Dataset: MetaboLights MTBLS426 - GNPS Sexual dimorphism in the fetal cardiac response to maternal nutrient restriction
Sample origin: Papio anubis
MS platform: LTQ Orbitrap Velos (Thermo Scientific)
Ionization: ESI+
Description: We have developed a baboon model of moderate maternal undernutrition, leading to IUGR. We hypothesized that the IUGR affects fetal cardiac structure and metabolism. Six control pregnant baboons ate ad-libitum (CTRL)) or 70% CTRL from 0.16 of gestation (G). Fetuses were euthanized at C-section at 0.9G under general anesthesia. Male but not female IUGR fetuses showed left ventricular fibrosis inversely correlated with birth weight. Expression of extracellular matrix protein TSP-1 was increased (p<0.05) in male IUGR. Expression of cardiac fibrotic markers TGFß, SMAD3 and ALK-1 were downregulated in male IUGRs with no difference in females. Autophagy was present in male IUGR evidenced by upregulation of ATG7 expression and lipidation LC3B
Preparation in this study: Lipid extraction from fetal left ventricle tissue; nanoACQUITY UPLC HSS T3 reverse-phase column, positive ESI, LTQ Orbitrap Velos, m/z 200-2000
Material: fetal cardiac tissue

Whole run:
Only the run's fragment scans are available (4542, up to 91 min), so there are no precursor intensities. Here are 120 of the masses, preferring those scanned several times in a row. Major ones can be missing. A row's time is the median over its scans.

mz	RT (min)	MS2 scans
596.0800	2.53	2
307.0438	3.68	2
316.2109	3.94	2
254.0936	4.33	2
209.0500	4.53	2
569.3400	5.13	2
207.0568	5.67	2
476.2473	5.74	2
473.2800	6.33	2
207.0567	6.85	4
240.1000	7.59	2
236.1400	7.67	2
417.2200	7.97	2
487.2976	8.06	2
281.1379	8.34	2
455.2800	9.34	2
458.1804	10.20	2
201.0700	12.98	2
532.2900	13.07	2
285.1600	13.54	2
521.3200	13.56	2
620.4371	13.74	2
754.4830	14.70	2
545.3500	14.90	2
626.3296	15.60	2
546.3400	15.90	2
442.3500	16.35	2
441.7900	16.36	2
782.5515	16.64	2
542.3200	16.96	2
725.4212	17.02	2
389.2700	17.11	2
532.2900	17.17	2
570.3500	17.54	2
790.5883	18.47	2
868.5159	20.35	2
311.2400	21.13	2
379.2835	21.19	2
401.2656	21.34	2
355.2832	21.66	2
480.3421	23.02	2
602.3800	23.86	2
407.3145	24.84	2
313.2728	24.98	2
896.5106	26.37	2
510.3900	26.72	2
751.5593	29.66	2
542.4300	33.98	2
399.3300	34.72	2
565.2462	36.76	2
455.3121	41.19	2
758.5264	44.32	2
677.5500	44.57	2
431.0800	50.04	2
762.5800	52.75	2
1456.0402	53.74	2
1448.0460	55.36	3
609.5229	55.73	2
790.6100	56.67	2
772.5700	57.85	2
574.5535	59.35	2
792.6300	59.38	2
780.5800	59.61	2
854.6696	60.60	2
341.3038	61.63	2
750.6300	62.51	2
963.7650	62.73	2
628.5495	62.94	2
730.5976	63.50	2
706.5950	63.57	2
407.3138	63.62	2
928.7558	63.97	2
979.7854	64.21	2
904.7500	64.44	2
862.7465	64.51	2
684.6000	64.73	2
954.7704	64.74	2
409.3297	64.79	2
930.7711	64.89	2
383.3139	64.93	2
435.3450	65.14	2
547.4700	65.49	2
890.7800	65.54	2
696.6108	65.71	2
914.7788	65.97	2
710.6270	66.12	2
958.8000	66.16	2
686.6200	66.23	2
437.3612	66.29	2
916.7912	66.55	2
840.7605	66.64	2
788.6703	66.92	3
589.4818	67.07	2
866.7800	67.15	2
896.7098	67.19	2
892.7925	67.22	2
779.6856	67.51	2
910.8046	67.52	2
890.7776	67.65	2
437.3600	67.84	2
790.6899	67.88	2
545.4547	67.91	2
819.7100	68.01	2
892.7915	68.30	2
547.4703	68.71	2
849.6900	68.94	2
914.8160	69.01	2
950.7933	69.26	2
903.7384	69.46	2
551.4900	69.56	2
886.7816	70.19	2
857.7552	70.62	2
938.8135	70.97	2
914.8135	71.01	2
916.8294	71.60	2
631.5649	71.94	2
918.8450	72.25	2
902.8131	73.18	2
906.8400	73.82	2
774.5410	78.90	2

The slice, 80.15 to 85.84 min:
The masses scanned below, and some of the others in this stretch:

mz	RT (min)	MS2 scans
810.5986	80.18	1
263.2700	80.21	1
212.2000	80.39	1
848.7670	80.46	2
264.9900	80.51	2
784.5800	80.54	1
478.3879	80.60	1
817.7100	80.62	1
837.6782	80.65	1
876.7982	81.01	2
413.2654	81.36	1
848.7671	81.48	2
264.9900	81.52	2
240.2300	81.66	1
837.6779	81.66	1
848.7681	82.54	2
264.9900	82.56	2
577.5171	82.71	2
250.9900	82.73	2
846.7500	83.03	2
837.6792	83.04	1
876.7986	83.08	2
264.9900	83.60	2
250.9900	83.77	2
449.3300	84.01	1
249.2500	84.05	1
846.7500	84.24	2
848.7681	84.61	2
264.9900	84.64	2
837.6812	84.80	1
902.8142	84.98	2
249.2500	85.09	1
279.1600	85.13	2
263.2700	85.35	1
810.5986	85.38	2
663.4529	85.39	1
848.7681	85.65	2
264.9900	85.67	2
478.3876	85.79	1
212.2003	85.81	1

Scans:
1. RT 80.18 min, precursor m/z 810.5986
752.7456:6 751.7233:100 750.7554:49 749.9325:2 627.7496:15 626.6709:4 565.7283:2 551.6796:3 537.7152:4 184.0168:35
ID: Tentative composition C46H85NO8P+. This scan alone may not settle the call. Some main peaks are unassigned, so the spectrum may be mixed.

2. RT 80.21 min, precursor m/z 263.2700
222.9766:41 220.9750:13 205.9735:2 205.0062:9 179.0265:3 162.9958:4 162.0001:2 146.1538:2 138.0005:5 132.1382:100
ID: Tentative composition C14H35N2O2+. Confidence 0.81.
Peak assignments:
- 132.1382 C7H18NO+

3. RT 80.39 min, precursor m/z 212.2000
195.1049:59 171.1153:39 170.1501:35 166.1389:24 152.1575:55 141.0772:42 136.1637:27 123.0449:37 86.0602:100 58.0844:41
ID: C13H26NO+; most likely C13H25NO as [M+H]+. No structure assigned. Some main peaks are unassigned, so the spectrum may be mixed.

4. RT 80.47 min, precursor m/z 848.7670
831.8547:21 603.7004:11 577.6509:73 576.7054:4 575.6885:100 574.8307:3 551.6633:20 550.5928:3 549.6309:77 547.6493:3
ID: Tentative composition C53H102NO6+.

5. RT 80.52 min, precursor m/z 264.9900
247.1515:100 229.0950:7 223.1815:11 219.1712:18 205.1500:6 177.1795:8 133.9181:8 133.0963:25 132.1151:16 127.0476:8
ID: Reads as inorganic or metal-containing ion. This scan alone may not settle the call. Confidence 0.78.

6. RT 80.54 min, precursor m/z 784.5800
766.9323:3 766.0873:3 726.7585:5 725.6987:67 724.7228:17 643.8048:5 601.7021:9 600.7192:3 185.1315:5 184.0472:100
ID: Tentative composition C44H83NO8P+. This scan alone may not settle the call. Some main peaks are unassigned, so the spectrum may be mixed.

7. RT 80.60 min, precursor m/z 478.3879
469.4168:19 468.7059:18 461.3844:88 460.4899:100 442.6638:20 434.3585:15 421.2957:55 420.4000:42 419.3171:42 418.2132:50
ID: Tentative composition C29H52NO4+. Some main peaks are unassigned, so the spectrum may be mixed.

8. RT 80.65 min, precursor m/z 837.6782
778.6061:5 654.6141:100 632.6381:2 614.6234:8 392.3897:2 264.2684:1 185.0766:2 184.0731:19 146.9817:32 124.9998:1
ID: Probably SM 42:1;O2, C47H95N2O6P, as [M+Na]+. Confidence 0.81.
Peak assignments:
- 146.9817 C2H5NaO4P+
- 778.6061 C44H86NNaO6P+ (C3H9N lost)

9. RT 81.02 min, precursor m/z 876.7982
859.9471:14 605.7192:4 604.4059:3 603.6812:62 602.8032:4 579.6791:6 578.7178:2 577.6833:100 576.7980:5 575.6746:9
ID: Ion formula C55H106NO6+; adduct and structure open. This scan alone may not settle the call.

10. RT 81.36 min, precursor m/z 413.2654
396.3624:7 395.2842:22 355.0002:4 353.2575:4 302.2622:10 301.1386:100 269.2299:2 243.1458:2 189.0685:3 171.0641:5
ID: Tentative composition C24H38NaO4+.

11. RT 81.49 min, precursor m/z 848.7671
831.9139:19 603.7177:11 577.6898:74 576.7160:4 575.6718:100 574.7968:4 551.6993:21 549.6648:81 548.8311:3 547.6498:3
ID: Tentative composition C53H102NO6+.

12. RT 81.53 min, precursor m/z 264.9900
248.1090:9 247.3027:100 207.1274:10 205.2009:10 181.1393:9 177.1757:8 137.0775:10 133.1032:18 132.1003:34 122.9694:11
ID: Reads as inorganic or metal-containing ion. This scan alone may not settle the call. Confidence 0.78.

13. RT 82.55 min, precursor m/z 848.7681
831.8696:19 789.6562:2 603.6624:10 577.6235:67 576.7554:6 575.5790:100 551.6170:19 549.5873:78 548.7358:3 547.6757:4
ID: Ion formula C53H102NO6+; adduct and structure open. This scan alone may not settle the call.

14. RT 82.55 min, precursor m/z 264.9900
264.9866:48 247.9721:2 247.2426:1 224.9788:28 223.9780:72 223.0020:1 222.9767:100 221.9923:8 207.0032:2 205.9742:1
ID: Reads as inorganic or metal-containing ion. Confidence 0.80.

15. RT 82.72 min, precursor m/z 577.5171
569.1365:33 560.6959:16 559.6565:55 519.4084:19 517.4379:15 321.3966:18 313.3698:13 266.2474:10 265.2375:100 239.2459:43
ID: Ion formula C37H69O4+; adduct and structure open. This scan alone may not settle the call. Some main peaks are unassigned, so the spectrum may be mixed.

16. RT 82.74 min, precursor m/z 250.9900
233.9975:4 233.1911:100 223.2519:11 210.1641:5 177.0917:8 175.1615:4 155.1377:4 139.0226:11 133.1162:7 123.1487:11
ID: Reads as inorganic or metal-containing ion. This scan alone may not settle the call. Confidence 0.78.

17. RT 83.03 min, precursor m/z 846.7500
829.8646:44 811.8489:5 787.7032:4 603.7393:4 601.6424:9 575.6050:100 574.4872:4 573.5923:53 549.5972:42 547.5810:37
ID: Ion formula C53H100NO6+; adduct and structure open. This scan alone may not settle the call.

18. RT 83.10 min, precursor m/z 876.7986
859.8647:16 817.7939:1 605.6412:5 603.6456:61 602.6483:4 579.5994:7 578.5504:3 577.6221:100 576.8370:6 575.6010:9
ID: Ion formula C55H106NO6+; adduct and structure open. This scan alone may not settle the call.

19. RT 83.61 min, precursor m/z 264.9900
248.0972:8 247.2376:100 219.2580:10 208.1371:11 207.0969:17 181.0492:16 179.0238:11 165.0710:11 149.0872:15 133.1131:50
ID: Reads as inorganic or metal-containing ion. This scan alone may not settle the call. Confidence 0.78.

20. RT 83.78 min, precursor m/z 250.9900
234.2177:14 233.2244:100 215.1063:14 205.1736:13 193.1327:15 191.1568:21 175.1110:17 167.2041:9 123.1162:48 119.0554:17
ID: Reads as inorganic or metal-containing ion. This scan alone may not settle the call. Confidence 0.78.

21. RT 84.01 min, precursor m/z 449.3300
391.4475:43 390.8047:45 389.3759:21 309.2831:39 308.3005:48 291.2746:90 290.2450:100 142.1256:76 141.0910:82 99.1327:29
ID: Small ions: 141.0910 C8H13O2+.

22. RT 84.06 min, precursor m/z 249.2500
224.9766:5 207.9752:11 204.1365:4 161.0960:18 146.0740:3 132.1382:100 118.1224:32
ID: Not annotated.

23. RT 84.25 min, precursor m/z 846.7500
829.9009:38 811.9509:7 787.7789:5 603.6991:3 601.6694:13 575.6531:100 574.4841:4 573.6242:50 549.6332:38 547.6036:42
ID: Ion formula C53H100NO6+; adduct and structure open. This scan alone may not settle the call.

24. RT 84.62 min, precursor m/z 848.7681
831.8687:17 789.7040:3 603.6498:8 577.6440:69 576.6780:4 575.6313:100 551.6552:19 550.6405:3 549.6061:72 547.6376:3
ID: Ion formula C53H102NO6+; adduct and structure open. This scan alone may not settle the call.

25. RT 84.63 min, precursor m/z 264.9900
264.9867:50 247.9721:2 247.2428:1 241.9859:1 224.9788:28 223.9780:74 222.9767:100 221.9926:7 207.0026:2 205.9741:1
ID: Reads as inorganic or metal-containing ion. Confidence 0.80.

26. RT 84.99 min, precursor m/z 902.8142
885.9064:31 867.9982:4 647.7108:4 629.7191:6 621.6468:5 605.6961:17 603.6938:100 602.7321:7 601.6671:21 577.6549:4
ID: Ion formula C57H108NO6+; adduct and structure open. This scan alone may not settle the call.

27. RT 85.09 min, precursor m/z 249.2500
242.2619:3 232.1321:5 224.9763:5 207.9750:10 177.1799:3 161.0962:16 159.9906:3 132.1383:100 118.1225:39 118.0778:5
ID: Not annotated.

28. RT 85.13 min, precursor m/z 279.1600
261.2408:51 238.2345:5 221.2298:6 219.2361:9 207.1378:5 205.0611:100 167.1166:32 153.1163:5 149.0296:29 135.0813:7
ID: Tentative composition C16H23O4+. This scan alone may not settle the call. Some main peaks are unassigned, so the spectrum may be mixed.

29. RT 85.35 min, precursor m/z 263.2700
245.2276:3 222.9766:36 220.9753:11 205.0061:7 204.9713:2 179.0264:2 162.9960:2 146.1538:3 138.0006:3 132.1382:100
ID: Tentative composition C14H35N2O2+. Confidence 0.81.
Peak assignments:
- 132.1382 C7H18NO+

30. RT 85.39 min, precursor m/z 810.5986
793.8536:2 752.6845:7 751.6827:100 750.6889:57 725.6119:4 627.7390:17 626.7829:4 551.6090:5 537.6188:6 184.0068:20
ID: Ion formula C46H85NO8P+; adduct and structure open. Some main peaks are unassigned, so the spectrum may be mixed.

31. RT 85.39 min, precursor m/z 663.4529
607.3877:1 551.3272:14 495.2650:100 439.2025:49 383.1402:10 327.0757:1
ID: Likely Tris(2,4-di-tert-butylphenyl)phosphate, CC(C)(C)c1ccc(OP(=O)(Oc2ccc(C(C)(C)C)cc2C(C)(C)C)Oc2ccc(C(C)(C)C)cc2C(C)(C)C)c(C(C)(C)C)c1 or a close isomer (C42H63O4P, [M+H]+). Confidence 0.83.
Peak assignments:
- 383.1402 C22H24O4P+
- 439.2025 C26H32O4P+
- 495.2650 C30H40O4P+
- 551.3272 C34H48O4P+
Possible structures for C42H63O4P [M+H]+ (probability):
- Tris(2,4-di-tert-butylphenyl)phosphate, CC(C)(C)c1ccc(OP(=O)(Oc2ccc(C(C)(C)C)cc2C(C)(C)C)Oc2ccc(C(C)(C)C)cc2C(C)(C)C)c(C(C)(C)C)c1, p=0.43
- tris(3,5-ditert-butylphenyl) phosphate, CC(C)(C)c1cc(OP(=O)(Oc2cc(C(C)(C)C)cc(C(C)(C)C)c2)Oc2cc(C(C)(C)C)cc(C(C)(C)C)c2)cc(C(C)(C)C)c1, p=0.03
- not listed, p=0.54

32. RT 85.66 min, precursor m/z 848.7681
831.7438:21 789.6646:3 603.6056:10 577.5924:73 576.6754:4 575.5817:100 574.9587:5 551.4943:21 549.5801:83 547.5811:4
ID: Ion formula C53H102NO6+; adduct and structure open. This scan alone may not settle the call.

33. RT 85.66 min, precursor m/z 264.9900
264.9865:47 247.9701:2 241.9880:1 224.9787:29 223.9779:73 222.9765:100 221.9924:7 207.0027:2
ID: Reads as inorganic or metal-containing ion. Confidence 0.80.

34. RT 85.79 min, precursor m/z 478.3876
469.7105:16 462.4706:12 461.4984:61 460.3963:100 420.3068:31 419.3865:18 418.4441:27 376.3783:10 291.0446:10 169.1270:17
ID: Tentative composition C29H52NO4+. Some main peaks are unassigned, so the spectrum may be mixed.

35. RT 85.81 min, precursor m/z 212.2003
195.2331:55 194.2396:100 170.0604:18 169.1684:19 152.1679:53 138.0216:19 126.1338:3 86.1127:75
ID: Tentative composition C13H26NO+. Some main peaks are unassigned, so the spectrum may be mixed.

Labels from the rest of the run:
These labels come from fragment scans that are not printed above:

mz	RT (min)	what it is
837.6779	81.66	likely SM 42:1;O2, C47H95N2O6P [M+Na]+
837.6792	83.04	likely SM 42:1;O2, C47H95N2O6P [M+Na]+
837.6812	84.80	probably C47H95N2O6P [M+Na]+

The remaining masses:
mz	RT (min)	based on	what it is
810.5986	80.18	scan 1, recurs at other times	tentatively C46H85NO8P+ (the spectrum may be mixed) (perhaps background, or a peak's tail)
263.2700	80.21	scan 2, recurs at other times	tentatively C14H35N2O2+ (perhaps background, or a peak's tail)
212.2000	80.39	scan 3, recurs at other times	probably C13H25NO [M+H]+ (the spectrum may be mixed) (perhaps background, or a peak's tail)
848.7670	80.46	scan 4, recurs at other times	tentatively C53H102NO6+ (perhaps background, or a peak's tail)
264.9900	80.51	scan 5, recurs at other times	probably an inorganic or metal-containing ion (perhaps background, or a peak's tail)
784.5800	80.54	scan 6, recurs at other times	tentatively C44H83NO8P+ (the spectrum may be mixed) (perhaps background, or a peak's tail)
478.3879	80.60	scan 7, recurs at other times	tentatively C29H52NO4+ (the spectrum may be mixed) (perhaps background, or a peak's tail)
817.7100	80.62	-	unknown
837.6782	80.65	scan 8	likely SM 42:1;O2, C47H95N2O6P [M+Na]+
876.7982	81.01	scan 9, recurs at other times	probably C55H106NO6+ (perhaps background, or a peak's tail)
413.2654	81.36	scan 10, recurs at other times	tentatively C24H38NaO4+ (perhaps background, or a peak's tail)
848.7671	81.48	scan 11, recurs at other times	tentatively C53H102NO6+ (perhaps background, or a peak's tail)
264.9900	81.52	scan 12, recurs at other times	probably an inorganic or metal-containing ion (perhaps background, or a peak's tail)
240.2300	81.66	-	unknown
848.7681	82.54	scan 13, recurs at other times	probably C53H102NO6+ (perhaps background, or a peak's tail)
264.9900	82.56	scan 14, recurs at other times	probably an inorganic or metal-containing ion (perhaps background, or a peak's tail)
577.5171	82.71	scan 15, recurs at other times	probably C37H69O4+ (the spectrum may be mixed) (perhaps background, or a peak's tail)
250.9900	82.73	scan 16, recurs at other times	probably an inorganic or metal-containing ion (perhaps background, or a peak's tail)
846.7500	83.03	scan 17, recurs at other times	probably C53H100NO6+ (perhaps background, or a peak's tail)
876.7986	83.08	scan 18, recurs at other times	probably C55H106NO6+ (perhaps background, or a peak's tail)
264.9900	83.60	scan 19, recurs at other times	probably an inorganic or metal-containing ion (perhaps background, or a peak's tail)
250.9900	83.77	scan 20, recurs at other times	probably an inorganic or metal-containing ion (perhaps background, or a peak's tail)
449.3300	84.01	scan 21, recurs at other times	unknown (perhaps background, or a peak's tail)
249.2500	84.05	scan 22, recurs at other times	unknown (perhaps background, or a peak's tail)
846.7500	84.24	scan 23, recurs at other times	probably C53H100NO6+ (perhaps background, or a peak's tail)
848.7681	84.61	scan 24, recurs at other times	probably C53H102NO6+ (perhaps background, or a peak's tail)
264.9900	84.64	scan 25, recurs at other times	probably an inorganic or metal-containing ion (perhaps background, or a peak's tail)
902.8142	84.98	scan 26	probably C57H108NO6+
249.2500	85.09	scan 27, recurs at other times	unknown (perhaps background, or a peak's tail)
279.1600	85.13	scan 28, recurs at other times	tentatively C16H23O4+ (the spectrum may be mixed) (perhaps background, or a peak's tail)
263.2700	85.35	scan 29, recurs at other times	tentatively C14H35N2O2+ (perhaps background, or a peak's tail)
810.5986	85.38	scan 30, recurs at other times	probably C46H85NO8P+ (the spectrum may be mixed) (perhaps background, or a peak's tail)
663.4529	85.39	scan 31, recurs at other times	likely Tris(2,4-di-tert-butylphenyl)phosphate or an isomer, C42H63O4P [M+H]+, usually a lab contaminant (perhaps background, or a peak's tail)
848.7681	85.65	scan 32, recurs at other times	probably C53H102NO6+ (perhaps background, or a peak's tail)
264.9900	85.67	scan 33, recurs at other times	probably an inorganic or metal-containing ion (perhaps background, or a peak's tail)
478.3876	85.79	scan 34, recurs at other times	tentatively C29H52NO4+ (the spectrum may be mixed) (perhaps background, or a peak's tail)
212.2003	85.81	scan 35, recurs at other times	tentatively C13H26NO+ (the spectrum may be mixed) (perhaps background, or a peak's tail)